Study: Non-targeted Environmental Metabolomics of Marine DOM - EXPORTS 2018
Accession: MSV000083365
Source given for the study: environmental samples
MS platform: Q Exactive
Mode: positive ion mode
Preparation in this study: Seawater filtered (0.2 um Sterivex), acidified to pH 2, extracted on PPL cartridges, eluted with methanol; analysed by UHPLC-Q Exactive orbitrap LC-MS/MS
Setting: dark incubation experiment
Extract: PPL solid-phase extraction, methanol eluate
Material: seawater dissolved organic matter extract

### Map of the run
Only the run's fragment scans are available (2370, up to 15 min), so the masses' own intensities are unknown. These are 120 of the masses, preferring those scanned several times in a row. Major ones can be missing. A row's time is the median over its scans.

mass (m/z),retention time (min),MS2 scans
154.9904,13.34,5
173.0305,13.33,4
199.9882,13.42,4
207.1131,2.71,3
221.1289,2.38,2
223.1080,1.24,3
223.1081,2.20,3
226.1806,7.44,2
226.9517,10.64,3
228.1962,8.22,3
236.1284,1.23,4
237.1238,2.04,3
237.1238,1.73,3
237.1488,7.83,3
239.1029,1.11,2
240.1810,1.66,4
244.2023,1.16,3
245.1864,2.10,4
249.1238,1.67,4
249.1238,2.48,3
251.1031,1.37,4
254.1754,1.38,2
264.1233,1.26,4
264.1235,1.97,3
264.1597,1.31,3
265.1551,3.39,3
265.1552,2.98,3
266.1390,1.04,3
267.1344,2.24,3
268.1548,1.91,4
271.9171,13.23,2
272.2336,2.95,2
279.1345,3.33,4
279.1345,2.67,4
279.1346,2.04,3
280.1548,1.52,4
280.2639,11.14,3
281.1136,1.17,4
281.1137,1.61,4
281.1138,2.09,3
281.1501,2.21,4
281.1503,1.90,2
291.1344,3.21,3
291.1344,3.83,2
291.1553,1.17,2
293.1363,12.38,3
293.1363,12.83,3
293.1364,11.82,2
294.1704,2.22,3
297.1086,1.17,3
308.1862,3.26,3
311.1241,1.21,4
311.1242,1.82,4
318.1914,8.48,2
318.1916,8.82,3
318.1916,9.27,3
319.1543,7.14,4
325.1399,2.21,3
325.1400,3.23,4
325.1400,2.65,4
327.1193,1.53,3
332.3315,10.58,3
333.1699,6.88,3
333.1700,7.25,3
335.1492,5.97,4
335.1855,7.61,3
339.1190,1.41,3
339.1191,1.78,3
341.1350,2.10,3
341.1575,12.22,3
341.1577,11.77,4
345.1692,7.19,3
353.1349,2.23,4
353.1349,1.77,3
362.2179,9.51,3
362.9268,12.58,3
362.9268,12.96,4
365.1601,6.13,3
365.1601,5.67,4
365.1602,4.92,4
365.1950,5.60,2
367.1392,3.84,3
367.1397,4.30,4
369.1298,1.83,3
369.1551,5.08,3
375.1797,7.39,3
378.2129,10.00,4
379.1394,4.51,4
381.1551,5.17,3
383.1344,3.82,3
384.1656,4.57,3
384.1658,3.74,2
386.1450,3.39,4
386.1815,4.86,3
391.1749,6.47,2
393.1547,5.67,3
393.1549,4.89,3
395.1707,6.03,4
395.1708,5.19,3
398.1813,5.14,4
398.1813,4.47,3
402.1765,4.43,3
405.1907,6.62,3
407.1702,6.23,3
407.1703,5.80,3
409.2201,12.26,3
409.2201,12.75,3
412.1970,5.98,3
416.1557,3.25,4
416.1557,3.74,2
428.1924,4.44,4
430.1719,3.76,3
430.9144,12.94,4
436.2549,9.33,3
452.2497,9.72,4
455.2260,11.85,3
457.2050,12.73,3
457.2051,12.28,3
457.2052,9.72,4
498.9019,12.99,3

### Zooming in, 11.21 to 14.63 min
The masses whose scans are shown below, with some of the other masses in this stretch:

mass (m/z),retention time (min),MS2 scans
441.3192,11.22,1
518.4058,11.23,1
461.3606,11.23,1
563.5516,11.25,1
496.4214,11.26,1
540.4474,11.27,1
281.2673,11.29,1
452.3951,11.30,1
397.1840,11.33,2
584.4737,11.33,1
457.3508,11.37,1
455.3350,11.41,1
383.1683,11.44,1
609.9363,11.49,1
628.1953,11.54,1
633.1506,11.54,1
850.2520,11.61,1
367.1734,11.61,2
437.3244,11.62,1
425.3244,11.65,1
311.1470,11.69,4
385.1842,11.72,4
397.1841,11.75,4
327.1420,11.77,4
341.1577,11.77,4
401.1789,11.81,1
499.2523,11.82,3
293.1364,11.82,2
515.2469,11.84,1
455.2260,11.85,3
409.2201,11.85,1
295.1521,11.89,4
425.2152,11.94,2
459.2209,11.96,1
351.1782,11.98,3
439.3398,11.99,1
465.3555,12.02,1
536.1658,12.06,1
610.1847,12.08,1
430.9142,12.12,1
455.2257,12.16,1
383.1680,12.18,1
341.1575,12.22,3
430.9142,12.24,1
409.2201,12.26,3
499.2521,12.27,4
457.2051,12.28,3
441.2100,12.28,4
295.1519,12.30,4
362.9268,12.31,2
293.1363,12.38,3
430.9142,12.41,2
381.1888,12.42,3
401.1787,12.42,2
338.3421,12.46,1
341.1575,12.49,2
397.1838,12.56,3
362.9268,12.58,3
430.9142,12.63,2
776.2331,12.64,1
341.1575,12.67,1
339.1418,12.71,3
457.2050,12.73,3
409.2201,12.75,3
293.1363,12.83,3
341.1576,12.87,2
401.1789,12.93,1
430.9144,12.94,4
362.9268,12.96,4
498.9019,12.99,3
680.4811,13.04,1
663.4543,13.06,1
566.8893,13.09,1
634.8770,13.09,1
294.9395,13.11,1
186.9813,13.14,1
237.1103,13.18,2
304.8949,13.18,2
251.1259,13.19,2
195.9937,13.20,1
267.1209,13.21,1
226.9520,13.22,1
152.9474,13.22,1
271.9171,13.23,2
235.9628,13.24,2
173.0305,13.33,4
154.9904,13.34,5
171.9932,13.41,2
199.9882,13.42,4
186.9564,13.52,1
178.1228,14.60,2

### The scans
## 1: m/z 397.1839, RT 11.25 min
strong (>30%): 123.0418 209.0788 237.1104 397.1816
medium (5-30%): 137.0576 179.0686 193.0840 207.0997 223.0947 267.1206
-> C18H30NaO8+; most likely C18H30O8 as [M+Na]+. No structure assigned. Confidence 0.91.
Peak formulas, by exact mass:
  m/z 123.0418 C5H8NaO2+
  m/z 137.0576 C6H10NaO2+
  m/z 179.0686 C8H12NaO3+
  m/z 193.0840 C9H14NaO3+
  m/z 207.0997 C10H16NaO3+ (C8H14O5 lost)
  m/z 209.0788 C9H14NaO4+ (C9H16O4 lost)
  m/z 223.0947 C10H16NaO4+ (C8H14O4 lost)
  m/z 237.1104 C11H18NaO4+ (C7H12O4 lost)
  m/z 267.1206 C12H20NaO5+ (C6H10O3 lost)
  m/z 397.1816 precursor

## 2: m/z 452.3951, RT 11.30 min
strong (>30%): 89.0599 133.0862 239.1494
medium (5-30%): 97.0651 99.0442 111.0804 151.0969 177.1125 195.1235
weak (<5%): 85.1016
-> Likely CCCCCCCCCCCCCCOCCOCCOCCOCCOCCO or a close isomer (C24H50O6, [M+NH4]+). Confidence 0.73. Class: Organooxygen compounds.
Peak formulas, by exact mass:
  m/z 85.1016 C6H13+
  m/z 97.0651 C6H9O+
  m/z 99.0442 C5H7O2+
  m/z 111.0804 C7H11O+
  m/z 151.0969 C6H15O4+
  m/z 195.1235 C8H19O5+
  m/z 239.1494 C10H23O6+

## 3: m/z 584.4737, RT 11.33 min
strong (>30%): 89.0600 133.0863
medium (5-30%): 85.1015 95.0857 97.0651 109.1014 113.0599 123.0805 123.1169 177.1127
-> C30H66NO9+; most likely C30H62O9 as [M+NH4]+. No structure assigned. Confidence 0.73.
Chance of each structure for C30H62O9 [M+NH4]+:
  CCCCCCCCCCCCCCOCCOCCOCCOCCOCCOCCOCCOCCO, p=38%
  CCCCCCCCOCCOCCOCCOCCOCCOCCOCCOCCOCCCCCC, p=3%
  other, p=59%
Peak formulas, by exact mass:
  m/z 85.1015 C6H13+
  m/z 89.0600 C4H9O2+
  m/z 95.0857 C7H11+
  m/z 97.0651 C6H9O+
  m/z 109.1014 C8H13+
  m/z 113.0599 C6H9O2+
  m/z 123.1169 C9H15+
  m/z 133.0863 C6H13O3+
  m/z 177.1127 C8H17O4+

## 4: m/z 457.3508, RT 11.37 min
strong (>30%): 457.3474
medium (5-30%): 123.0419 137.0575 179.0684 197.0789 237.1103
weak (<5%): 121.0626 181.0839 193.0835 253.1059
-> Comes out with scan 2, and together they fit one molecule, C24H50O6, as [M+NH4]+ there and [M+Na]+ here. Without that clue: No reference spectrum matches. Candidate ion formulas, none certain: C24H50NaO6+, score 0.10.

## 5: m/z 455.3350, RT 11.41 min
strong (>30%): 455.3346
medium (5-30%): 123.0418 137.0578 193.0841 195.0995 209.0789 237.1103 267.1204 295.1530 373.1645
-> C24H48NaO6+; most likely C24H48O6 as [M+Na]+. No structure assigned. Confidence 0.86.
Peak formulas, by exact mass:
  m/z 123.0418 C5H8NaO2+
  m/z 137.0578 C6H10NaO2+
  m/z 195.0995 C9H16NaO3+
  m/z 455.3346 precursor

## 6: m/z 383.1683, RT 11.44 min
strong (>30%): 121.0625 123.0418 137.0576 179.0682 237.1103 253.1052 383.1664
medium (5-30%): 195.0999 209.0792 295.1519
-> C17H28NaO8+; most likely C17H28O8 as [M+Na]+. No structure assigned. Confidence 0.84.
Peak formulas, by exact mass:
  m/z 121.0625 C6H10NaO+
  m/z 123.0418 C5H8NaO2+
  m/z 137.0576 C6H10NaO2+
  m/z 179.0682 C8H12NaO3+
  m/z 195.0999 C9H16NaO3+ (C8H12O5 lost)
  m/z 209.0792 C9H14NaO4+ (C8H14O4 lost)
  m/z 237.1103 C11H18NaO4+ (C6H10O4 lost)
  m/z 253.1052 C11H18NaO5+ (C6H10O3 lost)
  m/z 295.1519 C14H24NaO5+ (C3H4O3 lost)
  m/z 383.1664 precursor

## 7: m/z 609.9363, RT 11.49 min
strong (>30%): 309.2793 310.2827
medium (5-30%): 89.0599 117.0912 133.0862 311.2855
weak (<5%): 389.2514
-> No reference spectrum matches. No confident formula. By mass alone: 133.0862 C6H13O3+, 117.0912 C6H13O2+, 89.0599 C4H9O2+.

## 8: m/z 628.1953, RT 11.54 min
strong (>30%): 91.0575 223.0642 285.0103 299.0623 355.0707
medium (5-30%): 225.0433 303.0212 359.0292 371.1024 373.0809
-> Reads as siloxane background ion. Confidence 0.95.

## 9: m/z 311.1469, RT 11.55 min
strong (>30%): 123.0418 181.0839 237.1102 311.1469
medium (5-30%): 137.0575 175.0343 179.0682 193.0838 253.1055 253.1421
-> C14H24NaO6+; most likely C14H24O6 as [M+Na]+. No structure assigned. Confidence 0.87.
Peak formulas, by exact mass:
  m/z 123.0418 C5H8NaO2+ (C9H16O4 lost)
  m/z 137.0575 C6H10NaO2+ (C8H14O4 lost)
  m/z 179.0682 C8H12NaO3+ (C6H12O3 lost)
  m/z 181.0839 C8H14NaO3+ (C6H10O3 lost)
  m/z 193.0838 C9H14NaO3+ (C5H10O3 lost)
  m/z 237.1102 C11H18NaO4+ (C3H6O2 lost)
  m/z 253.1055 C11H18NaO5+ (C3H6O lost)
  m/z 253.1421 C12H22NaO4+ (C2H2O2 lost)
  m/z 311.1469 precursor

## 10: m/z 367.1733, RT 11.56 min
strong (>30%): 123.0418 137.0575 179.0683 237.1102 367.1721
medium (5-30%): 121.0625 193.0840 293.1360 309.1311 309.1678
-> C17H28NaO7+; most likely C17H28O7 as [M+Na]+. No structure assigned. Confidence 0.85.
Peak formulas, by exact mass:
  m/z 121.0625 C6H10NaO+
  m/z 123.0418 C5H8NaO2+
  m/z 137.0575 C6H10NaO2+
  m/z 179.0683 C8H12NaO3+ (C9H16O4 lost)
  m/z 193.0840 C9H14NaO3+ (C8H14O4 lost)
  m/z 237.1102 C11H18NaO4+ (C6H10O3 lost)
  m/z 293.1360 C14H22NaO5+ (C3H6O2 lost)
  m/z 309.1311 C14H22NaO6+ (C3H6O lost)
  m/z 309.1678 C15H26NaO5+ (C2H2O2 lost)
  m/z 367.1721 precursor

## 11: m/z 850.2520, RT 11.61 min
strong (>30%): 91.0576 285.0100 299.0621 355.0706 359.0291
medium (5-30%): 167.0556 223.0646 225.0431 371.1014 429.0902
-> Reads as siloxane background ion. Confidence 0.95.

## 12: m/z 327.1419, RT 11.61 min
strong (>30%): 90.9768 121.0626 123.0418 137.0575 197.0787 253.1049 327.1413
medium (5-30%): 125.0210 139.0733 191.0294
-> C14H24NaO7+; most likely C14H24O7 as [M+Na]+. No structure assigned. Confidence 0.87.
Peak formulas, by exact mass:
  m/z 121.0626 C6H10NaO+
  m/z 123.0418 C5H8NaO2+
  m/z 125.0210 C4H6NaO3+
  m/z 137.0575 C6H10NaO2+ (C8H14O5 lost)
  m/z 139.0733 C6H12NaO2+ (C8H12O5 lost)
  m/z 197.0787 C8H14NaO4+ (C6H10O3 lost)
  m/z 253.1049 C11H18NaO5+ (C3H6O2 lost)
  m/z 327.1413 precursor

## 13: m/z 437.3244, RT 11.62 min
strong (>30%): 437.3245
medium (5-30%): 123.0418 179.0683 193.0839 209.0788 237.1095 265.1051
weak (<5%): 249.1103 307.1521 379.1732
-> Tentative composition C24H46NaO5+. This ion alone may not settle the call. Confidence 0.56.
Peak formulas, by exact mass:
  m/z 123.0418 C5H8NaO2+
  m/z 179.0683 C8H12NaO3+
  m/z 193.0839 C9H14NaO3+
  m/z 209.0788 C9H14NaO4+
  m/z 237.1095 C11H18NaO4+
  m/z 437.3245 precursor

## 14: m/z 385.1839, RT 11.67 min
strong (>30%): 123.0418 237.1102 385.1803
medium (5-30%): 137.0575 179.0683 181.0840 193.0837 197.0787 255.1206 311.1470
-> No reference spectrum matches. Candidate ion formulas, none certain: C17H30NaO8+, score 0.23.

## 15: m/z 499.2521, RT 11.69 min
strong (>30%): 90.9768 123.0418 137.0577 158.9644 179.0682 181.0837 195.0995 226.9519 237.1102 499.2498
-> Tentative composition C23H40NaO10+. Confidence 0.75.
Peak formulas, by exact mass:
  m/z 123.0418 C5H8NaO2+
  m/z 137.0577 C6H10NaO2+
  m/z 179.0682 C8H12NaO3+
  m/z 181.0837 C8H14NaO3+
  m/z 195.0995 C9H16NaO3+
  m/z 237.1102 C11H18NaO4+
  m/z 499.2498 precursor

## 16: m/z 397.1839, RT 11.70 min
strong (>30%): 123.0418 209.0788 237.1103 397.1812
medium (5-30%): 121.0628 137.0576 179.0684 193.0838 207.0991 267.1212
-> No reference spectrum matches. No confident formula.

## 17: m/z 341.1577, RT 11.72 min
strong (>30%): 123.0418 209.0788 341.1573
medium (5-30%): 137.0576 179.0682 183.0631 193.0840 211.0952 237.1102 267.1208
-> C15H26NaO7+; most likely C15H26O7 as [M+Na]+. No structure assigned. Confidence 0.76.
Peak formulas, by exact mass:
  m/z 123.0418 C5H8NaO2+
  m/z 137.0576 C6H10NaO2+
  m/z 179.0682 C8H12NaO3+ (C7H14O4 lost)
  m/z 183.0631 C7H12NaO4+ (C8H14O3 lost)
  m/z 193.0840 C9H14NaO3+ (C6H12O4 lost)
  m/z 209.0788 C9H14NaO4+ (C6H12O3 lost)
  m/z 211.0952 C9H16NaO4+ (C6H10O3 lost)
  m/z 237.1102 C11H18NaO4+ (C4H8O3 lost)
  m/z 267.1208 C12H20NaO5+ (C3H6O2 lost)
  m/z 341.1573 precursor

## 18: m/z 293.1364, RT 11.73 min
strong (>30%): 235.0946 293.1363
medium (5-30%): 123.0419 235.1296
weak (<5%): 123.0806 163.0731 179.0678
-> C14H22NaO5+; most likely C14H22O5 as [M+Na]+. No structure assigned. Confidence 0.97.
Peak formulas, by exact mass:
  m/z 123.0419 C5H8NaO2+ (C9H14O3 lost)
  m/z 163.0731 C8H12NaO2+ (C6H10O3 lost)
  m/z 179.0678 C8H12NaO3+ (C6H10O2 lost)
  m/z 235.0946 C11H16NaO4+ (C3H6O lost)
  m/z 293.1363 precursor

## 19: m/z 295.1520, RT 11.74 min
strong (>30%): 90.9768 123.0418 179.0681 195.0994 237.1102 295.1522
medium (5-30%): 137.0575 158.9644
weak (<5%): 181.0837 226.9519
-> Tentative composition C14H24NaO5+. Confidence 0.58.
Peak formulas, by exact mass:
  m/z 123.0418 C5H8NaO2+ (C9H16O3 lost)
  m/z 137.0575 C6H10NaO2+ (C8H14O3 lost)
  m/z 179.0681 C8H12NaO3+ (C6H12O2 lost)
  m/z 181.0837 C8H14NaO3+ (C6H10O2 lost)
  m/z 195.0994 C9H16NaO3+ (C5H8O2 lost)
  m/z 237.1102 C11H18NaO4+ (C3H6O lost)
  m/z 295.1522 precursor

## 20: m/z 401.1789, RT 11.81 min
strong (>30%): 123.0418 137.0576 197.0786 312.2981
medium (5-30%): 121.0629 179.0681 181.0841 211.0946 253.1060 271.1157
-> C17H30NaO9+; most likely C17H30O9 as [M+Na]+. No structure assigned. Confidence 0.88.
Peak formulas, by exact mass:
  m/z 121.0629 C6H10NaO+
  m/z 123.0418 C5H8NaO2+
  m/z 137.0576 C6H10NaO2+
  m/z 179.0681 C8H12NaO3+
  m/z 181.0841 C8H14NaO3+
  m/z 197.0786 C8H14NaO4+
  m/z 211.0946 C9H16NaO4+ (C8H14O5 lost)
  m/z 253.1060 C11H18NaO5+ (C6H12O4 lost)
  m/z 271.1157 C11H20NaO6+ (C6H10O3 lost)

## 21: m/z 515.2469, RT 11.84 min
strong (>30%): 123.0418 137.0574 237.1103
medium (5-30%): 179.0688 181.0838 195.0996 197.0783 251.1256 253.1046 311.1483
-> C23H40NaO11+; most likely C23H40O11 as [M+Na]+. No structure assigned. Confidence 0.75.
Peak formulas, by exact mass:
  m/z 123.0418 C5H8NaO2+
  m/z 137.0574 C6H10NaO2+
  m/z 179.0688 C8H12NaO3+
  m/z 181.0838 C8H14NaO3+
  m/z 195.0996 C9H16NaO3+
  m/z 197.0783 C8H14NaO4+
  m/z 237.1103 C11H18NaO4+
  m/z 251.1256 C12H20NaO4+
  m/z 253.1046 C11H18NaO5+

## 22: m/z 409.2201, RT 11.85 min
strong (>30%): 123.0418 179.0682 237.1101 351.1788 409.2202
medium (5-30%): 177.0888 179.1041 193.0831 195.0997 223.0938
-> C20H34NaO7+; most likely C20H34O7 as [M+Na]+. No structure assigned. Confidence 0.90.
Peak formulas, by exact mass:
  m/z 123.0418 C5H8NaO2+
  m/z 177.0888 C9H14NaO2+
  m/z 179.0682 C8H12NaO3+
  m/z 179.1041 C9H16NaO2+
  m/z 193.0831 C9H14NaO3+
  m/z 195.0997 C9H16NaO3+
  m/z 223.0938 C10H16NaO4+ (C10H18O3 lost)
  m/z 237.1101 C11H18NaO4+ (C9H16O3 lost)
  m/z 351.1788 C17H28NaO6+ (C3H6O lost)
  m/z 409.2202 precursor

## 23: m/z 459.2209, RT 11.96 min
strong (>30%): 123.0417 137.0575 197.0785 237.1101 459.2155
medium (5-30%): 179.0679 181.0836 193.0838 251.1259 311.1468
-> Probably not a sample metabolite as such: magnesium adduct ion, MgC16H38N3O8Cl+. Confidence 0.57.

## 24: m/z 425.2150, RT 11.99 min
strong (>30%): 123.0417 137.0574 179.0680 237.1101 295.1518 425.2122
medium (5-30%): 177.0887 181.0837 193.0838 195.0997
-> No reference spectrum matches. Candidate ion formulas, none certain: C20H34NaO8+, score 0.27.

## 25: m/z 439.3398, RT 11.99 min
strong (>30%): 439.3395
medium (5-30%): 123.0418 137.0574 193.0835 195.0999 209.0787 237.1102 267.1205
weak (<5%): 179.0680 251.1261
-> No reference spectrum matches. No confident formula.

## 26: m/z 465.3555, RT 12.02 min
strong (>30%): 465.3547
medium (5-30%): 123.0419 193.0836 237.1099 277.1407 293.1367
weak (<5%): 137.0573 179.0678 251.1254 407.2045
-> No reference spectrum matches. No confident formula.

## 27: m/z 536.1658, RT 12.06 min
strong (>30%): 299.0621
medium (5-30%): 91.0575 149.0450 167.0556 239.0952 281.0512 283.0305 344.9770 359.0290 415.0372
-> Reads as siloxane background ion. Confidence 0.95.

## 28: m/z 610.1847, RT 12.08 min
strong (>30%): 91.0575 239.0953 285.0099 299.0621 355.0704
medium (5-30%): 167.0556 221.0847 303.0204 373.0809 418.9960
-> Reads as siloxane background ion. Confidence 0.95.

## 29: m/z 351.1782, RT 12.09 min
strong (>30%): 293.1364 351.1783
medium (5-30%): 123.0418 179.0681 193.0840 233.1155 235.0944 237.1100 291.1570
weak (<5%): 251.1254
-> C17H28NaO6+; most likely C17H28O6 as [M+Na]+. No structure assigned. Confidence 0.88.
Peak formulas, by exact mass:
  m/z 123.0418 C5H8NaO2+
  m/z 179.0681 C8H12NaO3+ (C9H16O3 lost)
  m/z 193.0840 C9H14NaO3+ (C8H14O3 lost)
  m/z 233.1155 C12H18NaO3+ (C5H10O3 lost)
  m/z 235.0944 C11H16NaO4+ (C6H12O2 lost)
  m/z 237.1100 C11H18NaO4+ (C6H10O2 lost)
  m/z 251.1254 C12H20NaO4+ (C5H8O2 lost)
  m/z 291.1570 C15H24NaO4+ (C2H4O2 lost)
  m/z 293.1364 C14H22NaO5+ (C3H6O lost)
  m/z 351.1783 precursor

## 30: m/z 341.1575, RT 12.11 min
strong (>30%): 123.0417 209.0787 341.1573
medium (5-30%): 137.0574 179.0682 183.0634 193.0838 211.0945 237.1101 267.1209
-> C15H26NaO7+; most likely C15H26O7 as [M+Na]+. No structure assigned. Confidence 0.76.
Peak formulas, by exact mass:
  m/z 123.0417 C5H8NaO2+
  m/z 137.0574 C6H10NaO2+
  m/z 179.0682 C8H12NaO3+ (C7H14O4 lost)
  m/z 183.0634 C7H12NaO4+ (C8H14O3 lost)
  m/z 193.0838 C9H14NaO3+ (C6H12O4 lost)
  m/z 209.0787 C9H14NaO4+ (C6H12O3 lost)
  m/z 211.0945 C9H16NaO4+ (C6H10O3 lost)
  m/z 237.1101 C11H18NaO4+ (C4H8O3 lost)
  m/z 267.1209 C12H20NaO5+ (C3H6O2 lost)
  m/z 341.1573 precursor

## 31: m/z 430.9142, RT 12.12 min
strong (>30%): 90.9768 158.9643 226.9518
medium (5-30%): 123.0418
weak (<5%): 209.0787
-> Reads as salt cluster ion. Confidence 0.84.

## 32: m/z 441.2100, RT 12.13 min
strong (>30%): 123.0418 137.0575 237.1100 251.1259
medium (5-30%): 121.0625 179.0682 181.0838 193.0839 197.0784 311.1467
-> C20H34NaO9+; most likely C20H34O9 as [M+Na]+. No structure assigned. Confidence 0.88.
Peak formulas, by exact mass:
  m/z 121.0625 C6H10NaO+
  m/z 123.0418 C5H8NaO2+
  m/z 137.0575 C6H10NaO2+
  m/z 179.0682 C8H12NaO3+
  m/z 181.0838 C8H14NaO3+
  m/z 193.0839 C9H14NaO3+
  m/z 197.0784 C8H14NaO4+
  m/z 237.1100 C11H18NaO4+
  m/z 251.1259 C12H20NaO4+ (C8H14O5 lost)
  m/z 311.1467 C14H24NaO6+ (C6H10O3 lost)

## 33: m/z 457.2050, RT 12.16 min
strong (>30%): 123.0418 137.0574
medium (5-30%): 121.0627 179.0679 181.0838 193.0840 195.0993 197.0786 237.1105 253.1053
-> C20H34NaO10+; most likely C20H34O10 as [M+Na]+. No structure assigned. Confidence 0.86.
Peak formulas, by exact mass:
  m/z 121.0627 C6H10NaO+
  m/z 123.0418 C5H8NaO2+
  m/z 137.0574 C6H10NaO2+
  m/z 179.0679 C8H12NaO3+
  m/z 181.0838 C8H14NaO3+
  m/z 193.0840 C9H14NaO3+
  m/z 195.0993 C9H16NaO3+
  m/z 197.0786 C8H14NaO4+
  m/z 237.1105 C11H18NaO4+
  m/z 253.1053 C11H18NaO5+

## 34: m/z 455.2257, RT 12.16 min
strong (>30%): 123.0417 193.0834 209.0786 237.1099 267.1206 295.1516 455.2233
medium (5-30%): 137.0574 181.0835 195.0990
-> C21H36NaO9+; most likely C21H36O9 as [M+Na]+. No structure assigned. Confidence 0.92.
Peak formulas, by exact mass:
  m/z 123.0417 C5H8NaO2+
  m/z 137.0574 C6H10NaO2+
  m/z 181.0835 C8H14NaO3+
  m/z 193.0834 C9H14NaO3+
  m/z 195.0990 C9H16NaO3+
  m/z 209.0786 C9H14NaO4+
  m/z 237.1099 C11H18NaO4+
  m/z 267.1206 C12H20NaO5+ (C9H16O4 lost)
  m/z 295.1516 C14H24NaO5+ (C7H12O4 lost)
  m/z 455.2233 precursor

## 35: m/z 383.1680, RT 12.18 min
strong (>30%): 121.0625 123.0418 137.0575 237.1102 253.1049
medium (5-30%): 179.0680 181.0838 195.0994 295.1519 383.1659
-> C17H28NaO8+; most likely C17H28O8 as [M+Na]+. No structure assigned. Confidence 0.84.
Peak formulas, by exact mass:
  m/z 121.0625 C6H10NaO+
  m/z 123.0418 C5H8NaO2+
  m/z 137.0575 C6H10NaO2+
  m/z 179.0680 C8H12NaO3+
  m/z 181.0838 C8H14NaO3+
  m/z 195.0994 C9H16NaO3+ (C8H12O5 lost)
  m/z 237.1102 C11H18NaO4+ (C6H10O4 lost)
  m/z 253.1049 C11H18NaO5+ (C6H10O3 lost)
  m/z 295.1519 C14H24NaO5+ (C3H4O3 lost)
  m/z 383.1659 precursor

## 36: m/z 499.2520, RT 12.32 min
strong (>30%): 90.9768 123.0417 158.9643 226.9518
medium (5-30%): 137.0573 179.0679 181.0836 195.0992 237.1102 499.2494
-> Tentative composition C23H40NaO10+. Some main peaks are unassigned, so the spectrum may be mixed.

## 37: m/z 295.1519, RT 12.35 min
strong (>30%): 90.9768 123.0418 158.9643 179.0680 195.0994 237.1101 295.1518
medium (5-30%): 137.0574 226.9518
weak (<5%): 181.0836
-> Tentative composition C14H24NaO5+. Confidence 0.58.
Peak formulas, by exact mass:
  m/z 123.0418 C5H8NaO2+ (C9H16O3 lost)
  m/z 137.0574 C6H10NaO2+ (C8H14O3 lost)
  m/z 179.0680 C8H12NaO3+ (C6H12O2 lost)
  m/z 181.0836 C8H14NaO3+ (C6H10O2 lost)
  m/z 195.0994 C9H16NaO3+ (C5H8O2 lost)
  m/z 237.1101 C11H18NaO4+ (C3H6O lost)
  m/z 295.1518 precursor

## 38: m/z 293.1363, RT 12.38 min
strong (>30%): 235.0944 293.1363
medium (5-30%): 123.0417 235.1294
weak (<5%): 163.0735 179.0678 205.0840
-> C14H22NaO5+; most likely C14H22O5 as [M+Na]+. No structure assigned. Confidence 0.98.
Peak formulas, by exact mass:
  m/z 123.0417 C5H8NaO2+ (C9H14O3 lost)
  m/z 163.0735 C8H12NaO2+ (C6H10O3 lost)
  m/z 179.0678 C8H12NaO3+ (C6H10O2 lost)
  m/z 205.0840 C10H14NaO3+ (C4H8O2 lost)
  m/z 235.0944 C11H16NaO4+ (C3H6O lost)
  m/z 293.1363 precursor

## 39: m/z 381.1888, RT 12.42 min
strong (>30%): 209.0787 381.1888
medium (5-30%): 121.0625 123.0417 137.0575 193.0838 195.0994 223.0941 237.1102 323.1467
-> C18H30NaO7+; most likely C18H30O7 as [M+Na]+. No structure assigned. Confidence 0.96.
Peak formulas, by exact mass:
  m/z 121.0625 C6H10NaO+
  m/z 123.0417 C5H8NaO2+
  m/z 137.0575 C6H10NaO2+
  m/z 193.0838 C9H14NaO3+ (C9H16O4 lost)
  m/z 195.0994 C9H16NaO3+ (C9H14O4 lost)
  m/z 209.0787 C9H14NaO4+ (C9H16O3 lost)
  m/z 223.0941 C10H16NaO4+ (C8H14O3 lost)
  m/z 237.1102 C11H18NaO4+ (C7H12O3 lost)
  m/z 323.1467 C15H24NaO6+ (C3H6O lost)
  m/z 381.1888 precursor

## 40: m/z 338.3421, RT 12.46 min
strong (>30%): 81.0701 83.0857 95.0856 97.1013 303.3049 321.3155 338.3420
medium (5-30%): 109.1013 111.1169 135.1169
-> C22H43NO, seen as [M+H]+: FA 22:1 amide. Compound class: fatty acid amide.
Peak formulas, by exact mass:
  m/z 81.0701 C6H9+
  m/z 83.0857 C6H11+
  m/z 95.0856 C7H11+
  m/z 97.1013 C7H13+
  m/z 109.1013 C8H13+
  m/z 111.1169 C8H15+
  m/z 135.1169 C10H15+
  m/z 303.3049 C22H39+ (H2O + NH3 lost)
  m/z 321.3155 C22H41O+ (NH3 lost)
  m/z 338.3420 precursor

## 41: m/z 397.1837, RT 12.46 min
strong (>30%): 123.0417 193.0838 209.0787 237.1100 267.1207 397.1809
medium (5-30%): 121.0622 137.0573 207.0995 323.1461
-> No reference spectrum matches. Candidate ion formulas, none certain: C18H30NaO8+, score 0.34.

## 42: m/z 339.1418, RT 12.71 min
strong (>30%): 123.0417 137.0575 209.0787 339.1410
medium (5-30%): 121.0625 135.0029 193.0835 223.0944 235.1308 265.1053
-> C15H24NaO7+; most likely C15H24O7 as [M+Na]+. No structure assigned. Confidence 0.90.
Peak formulas, by exact mass:
  m/z 121.0625 C6H10NaO+
  m/z 123.0417 C5H8NaO2+
  m/z 137.0575 C6H10NaO2+
  m/z 193.0835 C9H14NaO3+ (C6H10O4 lost)
  m/z 209.0787 C9H14NaO4+ (C6H10O3 lost)
  m/z 223.0944 C10H16NaO4+ (C5H8O3 lost)
  m/z 235.1308 C12H20NaO3+ (C3H4O4 lost)
  m/z 265.1053 C12H18NaO5+ (C3H6O2 lost)
  m/z 339.1410 precursor

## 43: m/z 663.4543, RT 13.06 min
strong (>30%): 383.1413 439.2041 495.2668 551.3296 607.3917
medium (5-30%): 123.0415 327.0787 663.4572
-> [M+H]+ of C42H63O4P. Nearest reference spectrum Tris(2,4-di-tert-butylphenyl)phosphate, CC(C)(C)c1ccc(OP(=O)(Oc2ccc(C(C)(C)C)cc2C(C)(C)C)Oc2ccc(C(C)(C)C)cc2C(C)(C)C)c(C(C)(C)C)c1; the fit is partial, so an isomer is as likely. Compound class: Organic acids and derivatives / Organic phosphoric acids and derivatives.
Peak formulas, by exact mass:
  m/z 383.1413 C22H24O4P+
  m/z 439.2041 C26H32O4P+
  m/z 495.2668 C30H40O4P+ (C12H24 lost)
  m/z 551.3296 C34H48O4P+ (C8H16 lost)
  m/z 607.3917 C38H56O4P+ (C4H8 lost)
  m/z 663.4572 precursor

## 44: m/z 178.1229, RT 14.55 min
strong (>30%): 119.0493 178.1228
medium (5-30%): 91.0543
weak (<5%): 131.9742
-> Composition C11H16NO+; not identified further. Confidence 1.00.
Chance of each structure for C11H16NO [M]+:
  trimethyl(phenacyl)azanium, C[N+](C)(C)CC(=O)c1ccccc1, p=51%
  other, p=49%
Peak formulas, by exact mass:
  m/z 91.0543 C7H7+ (C4H9NO lost)
  m/z 119.0493 C8H7O+ (C3H9N lost)
  m/z 178.1228 precursor

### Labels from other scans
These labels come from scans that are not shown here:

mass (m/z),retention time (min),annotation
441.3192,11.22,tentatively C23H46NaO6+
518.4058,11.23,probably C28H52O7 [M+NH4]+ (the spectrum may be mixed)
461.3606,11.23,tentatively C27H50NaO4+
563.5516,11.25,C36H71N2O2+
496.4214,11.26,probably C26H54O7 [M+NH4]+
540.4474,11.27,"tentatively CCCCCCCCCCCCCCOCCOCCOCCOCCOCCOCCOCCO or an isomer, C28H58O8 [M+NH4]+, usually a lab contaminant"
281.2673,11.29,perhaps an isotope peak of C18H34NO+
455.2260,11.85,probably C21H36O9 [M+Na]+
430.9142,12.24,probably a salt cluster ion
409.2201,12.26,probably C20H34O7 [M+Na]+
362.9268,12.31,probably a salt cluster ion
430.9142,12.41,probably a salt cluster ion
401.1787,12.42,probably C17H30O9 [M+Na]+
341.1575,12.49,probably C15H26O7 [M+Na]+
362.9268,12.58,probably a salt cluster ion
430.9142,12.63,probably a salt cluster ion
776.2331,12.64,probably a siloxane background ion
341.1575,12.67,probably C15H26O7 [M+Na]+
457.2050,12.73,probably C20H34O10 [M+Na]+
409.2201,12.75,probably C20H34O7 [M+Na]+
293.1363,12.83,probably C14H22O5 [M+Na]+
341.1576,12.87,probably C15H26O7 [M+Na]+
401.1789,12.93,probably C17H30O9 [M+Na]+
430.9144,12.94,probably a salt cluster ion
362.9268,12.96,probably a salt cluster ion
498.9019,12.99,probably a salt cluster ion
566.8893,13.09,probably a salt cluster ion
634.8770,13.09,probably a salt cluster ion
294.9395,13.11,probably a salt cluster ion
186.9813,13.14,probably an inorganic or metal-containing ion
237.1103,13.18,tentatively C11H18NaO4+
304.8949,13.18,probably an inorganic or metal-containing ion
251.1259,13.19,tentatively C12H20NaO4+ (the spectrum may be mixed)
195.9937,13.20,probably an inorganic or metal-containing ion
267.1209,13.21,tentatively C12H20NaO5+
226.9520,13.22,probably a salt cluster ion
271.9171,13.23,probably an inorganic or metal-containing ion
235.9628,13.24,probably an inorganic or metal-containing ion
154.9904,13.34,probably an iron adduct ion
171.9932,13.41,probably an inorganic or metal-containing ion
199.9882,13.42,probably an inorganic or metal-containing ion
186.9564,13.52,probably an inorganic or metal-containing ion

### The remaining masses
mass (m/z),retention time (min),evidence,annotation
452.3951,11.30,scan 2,"likely CCCCCCCCCCCCCCOCCOCCOCCOCCOCCO or an isomer, C24H50O6 [M+NH4]+, usually a lab contaminant"
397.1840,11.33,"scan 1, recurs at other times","probably C18H30O8 [M+Na]+ (perhaps background, or a peak's tail)"
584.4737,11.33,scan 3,probably C30H62O9 [M+NH4]+
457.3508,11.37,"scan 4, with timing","probably [M+Na]+ of the molecule that gives 452.3951 (likely CCCCCCCCCCCCCCOCCOCCOCCOCCOCCO or an isomer), usually a lab contaminant"
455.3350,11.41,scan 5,probably C24H48O6 [M+Na]+
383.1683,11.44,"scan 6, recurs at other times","probably C17H28O8 [M+Na]+ (perhaps background, or a peak's tail)"
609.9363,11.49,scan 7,unassigned
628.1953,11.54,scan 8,probably a siloxane background ion
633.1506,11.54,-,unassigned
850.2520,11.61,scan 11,probably a siloxane background ion
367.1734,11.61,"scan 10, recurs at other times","probably C17H28O7 [M+Na]+ (perhaps background, or a peak's tail)"
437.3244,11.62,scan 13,tentatively C24H46NaO5+
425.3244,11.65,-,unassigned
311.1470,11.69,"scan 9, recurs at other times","probably C14H24O6 [M+Na]+ (perhaps background, or a peak's tail)"
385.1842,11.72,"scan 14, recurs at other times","unassigned (perhaps background, or a peak's tail)"
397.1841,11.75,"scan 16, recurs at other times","unassigned (perhaps background, or a peak's tail)"
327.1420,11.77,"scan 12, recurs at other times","probably C14H24O7 [M+Na]+ (perhaps background, or a peak's tail)"
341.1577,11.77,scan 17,probably C15H26O7 [M+Na]+
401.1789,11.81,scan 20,probably C17H30O9 [M+Na]+
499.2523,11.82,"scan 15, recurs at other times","tentatively C23H40NaO10+ (perhaps background, or a peak's tail)"
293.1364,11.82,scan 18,probably C14H22O5 [M+Na]+
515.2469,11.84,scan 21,probably C23H40O11 [M+Na]+
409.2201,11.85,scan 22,probably C20H34O7 [M+Na]+
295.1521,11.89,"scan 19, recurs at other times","tentatively C14H24NaO5+ (perhaps background, or a peak's tail)"
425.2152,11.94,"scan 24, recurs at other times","unassigned (perhaps background, or a peak's tail)"
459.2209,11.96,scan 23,probably a magnesium adduct ion
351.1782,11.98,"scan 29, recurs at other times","probably C17H28O6 [M+Na]+ (perhaps background, or a peak's tail)"
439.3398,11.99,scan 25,unassigned
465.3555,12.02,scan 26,unassigned
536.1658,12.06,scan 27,probably a siloxane background ion
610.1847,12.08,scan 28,probably a siloxane background ion
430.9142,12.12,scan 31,probably a salt cluster ion
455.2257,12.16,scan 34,probably C21H36O9 [M+Na]+
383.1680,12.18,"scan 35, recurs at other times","probably C17H28O8 [M+Na]+ (perhaps background, or a peak's tail)"
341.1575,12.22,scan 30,probably C15H26O7 [M+Na]+
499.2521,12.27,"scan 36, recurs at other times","tentatively C23H40NaO10+ (the spectrum may be mixed) (perhaps background, or a peak's tail)"
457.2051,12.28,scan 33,probably C20H34O10 [M+Na]+
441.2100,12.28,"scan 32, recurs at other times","probably C20H34O9 [M+Na]+ (perhaps background, or a peak's tail)"
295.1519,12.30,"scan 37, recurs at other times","tentatively C14H24NaO5+ (perhaps background, or a peak's tail)"
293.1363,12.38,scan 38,probably C14H22O5 [M+Na]+
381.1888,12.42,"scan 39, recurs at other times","probably C18H30O7 [M+Na]+ (perhaps background, or a peak's tail)"
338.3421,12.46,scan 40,"putatively FA 22:1 amide, C22H43NO [M+H]+, usually a lab contaminant"
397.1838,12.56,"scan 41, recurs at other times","unassigned (perhaps background, or a peak's tail)"
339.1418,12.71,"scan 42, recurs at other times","probably C15H24O7 [M+Na]+ (perhaps background, or a peak's tail)"
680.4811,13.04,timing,"probably [M+NH4]+ of the molecule that gives 663.4543 (tentatively Tris(2,4-di-tert-butylphenyl)phosphate or an isomer), usually a lab contaminant"
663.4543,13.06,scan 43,"tentatively Tris(2,4-di-tert-butylphenyl)phosphate or an isomer, C42H63O4P [M+H]+, usually a lab contaminant"
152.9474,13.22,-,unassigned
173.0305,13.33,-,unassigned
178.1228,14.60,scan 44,C11H16NO+

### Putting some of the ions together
- At 11.30 min, 2 masses probably come from one molecule, likely CCCCCCCCCCCCCCOCCOCCOCCOCCOCCO or an isomer (C24H50O6), usually a lab contaminant: 452.3951 [M+NH4]+ and 457.3508 [M+Na]+.
- At 13.06 min, 2 masses probably come from one molecule, tentatively Tris(2,4-di-tert-butylphenyl)phosphate or an isomer (C42H63O4P), usually a lab contaminant: 663.4543 [M+H]+ and 680.4811 [M+NH4]+.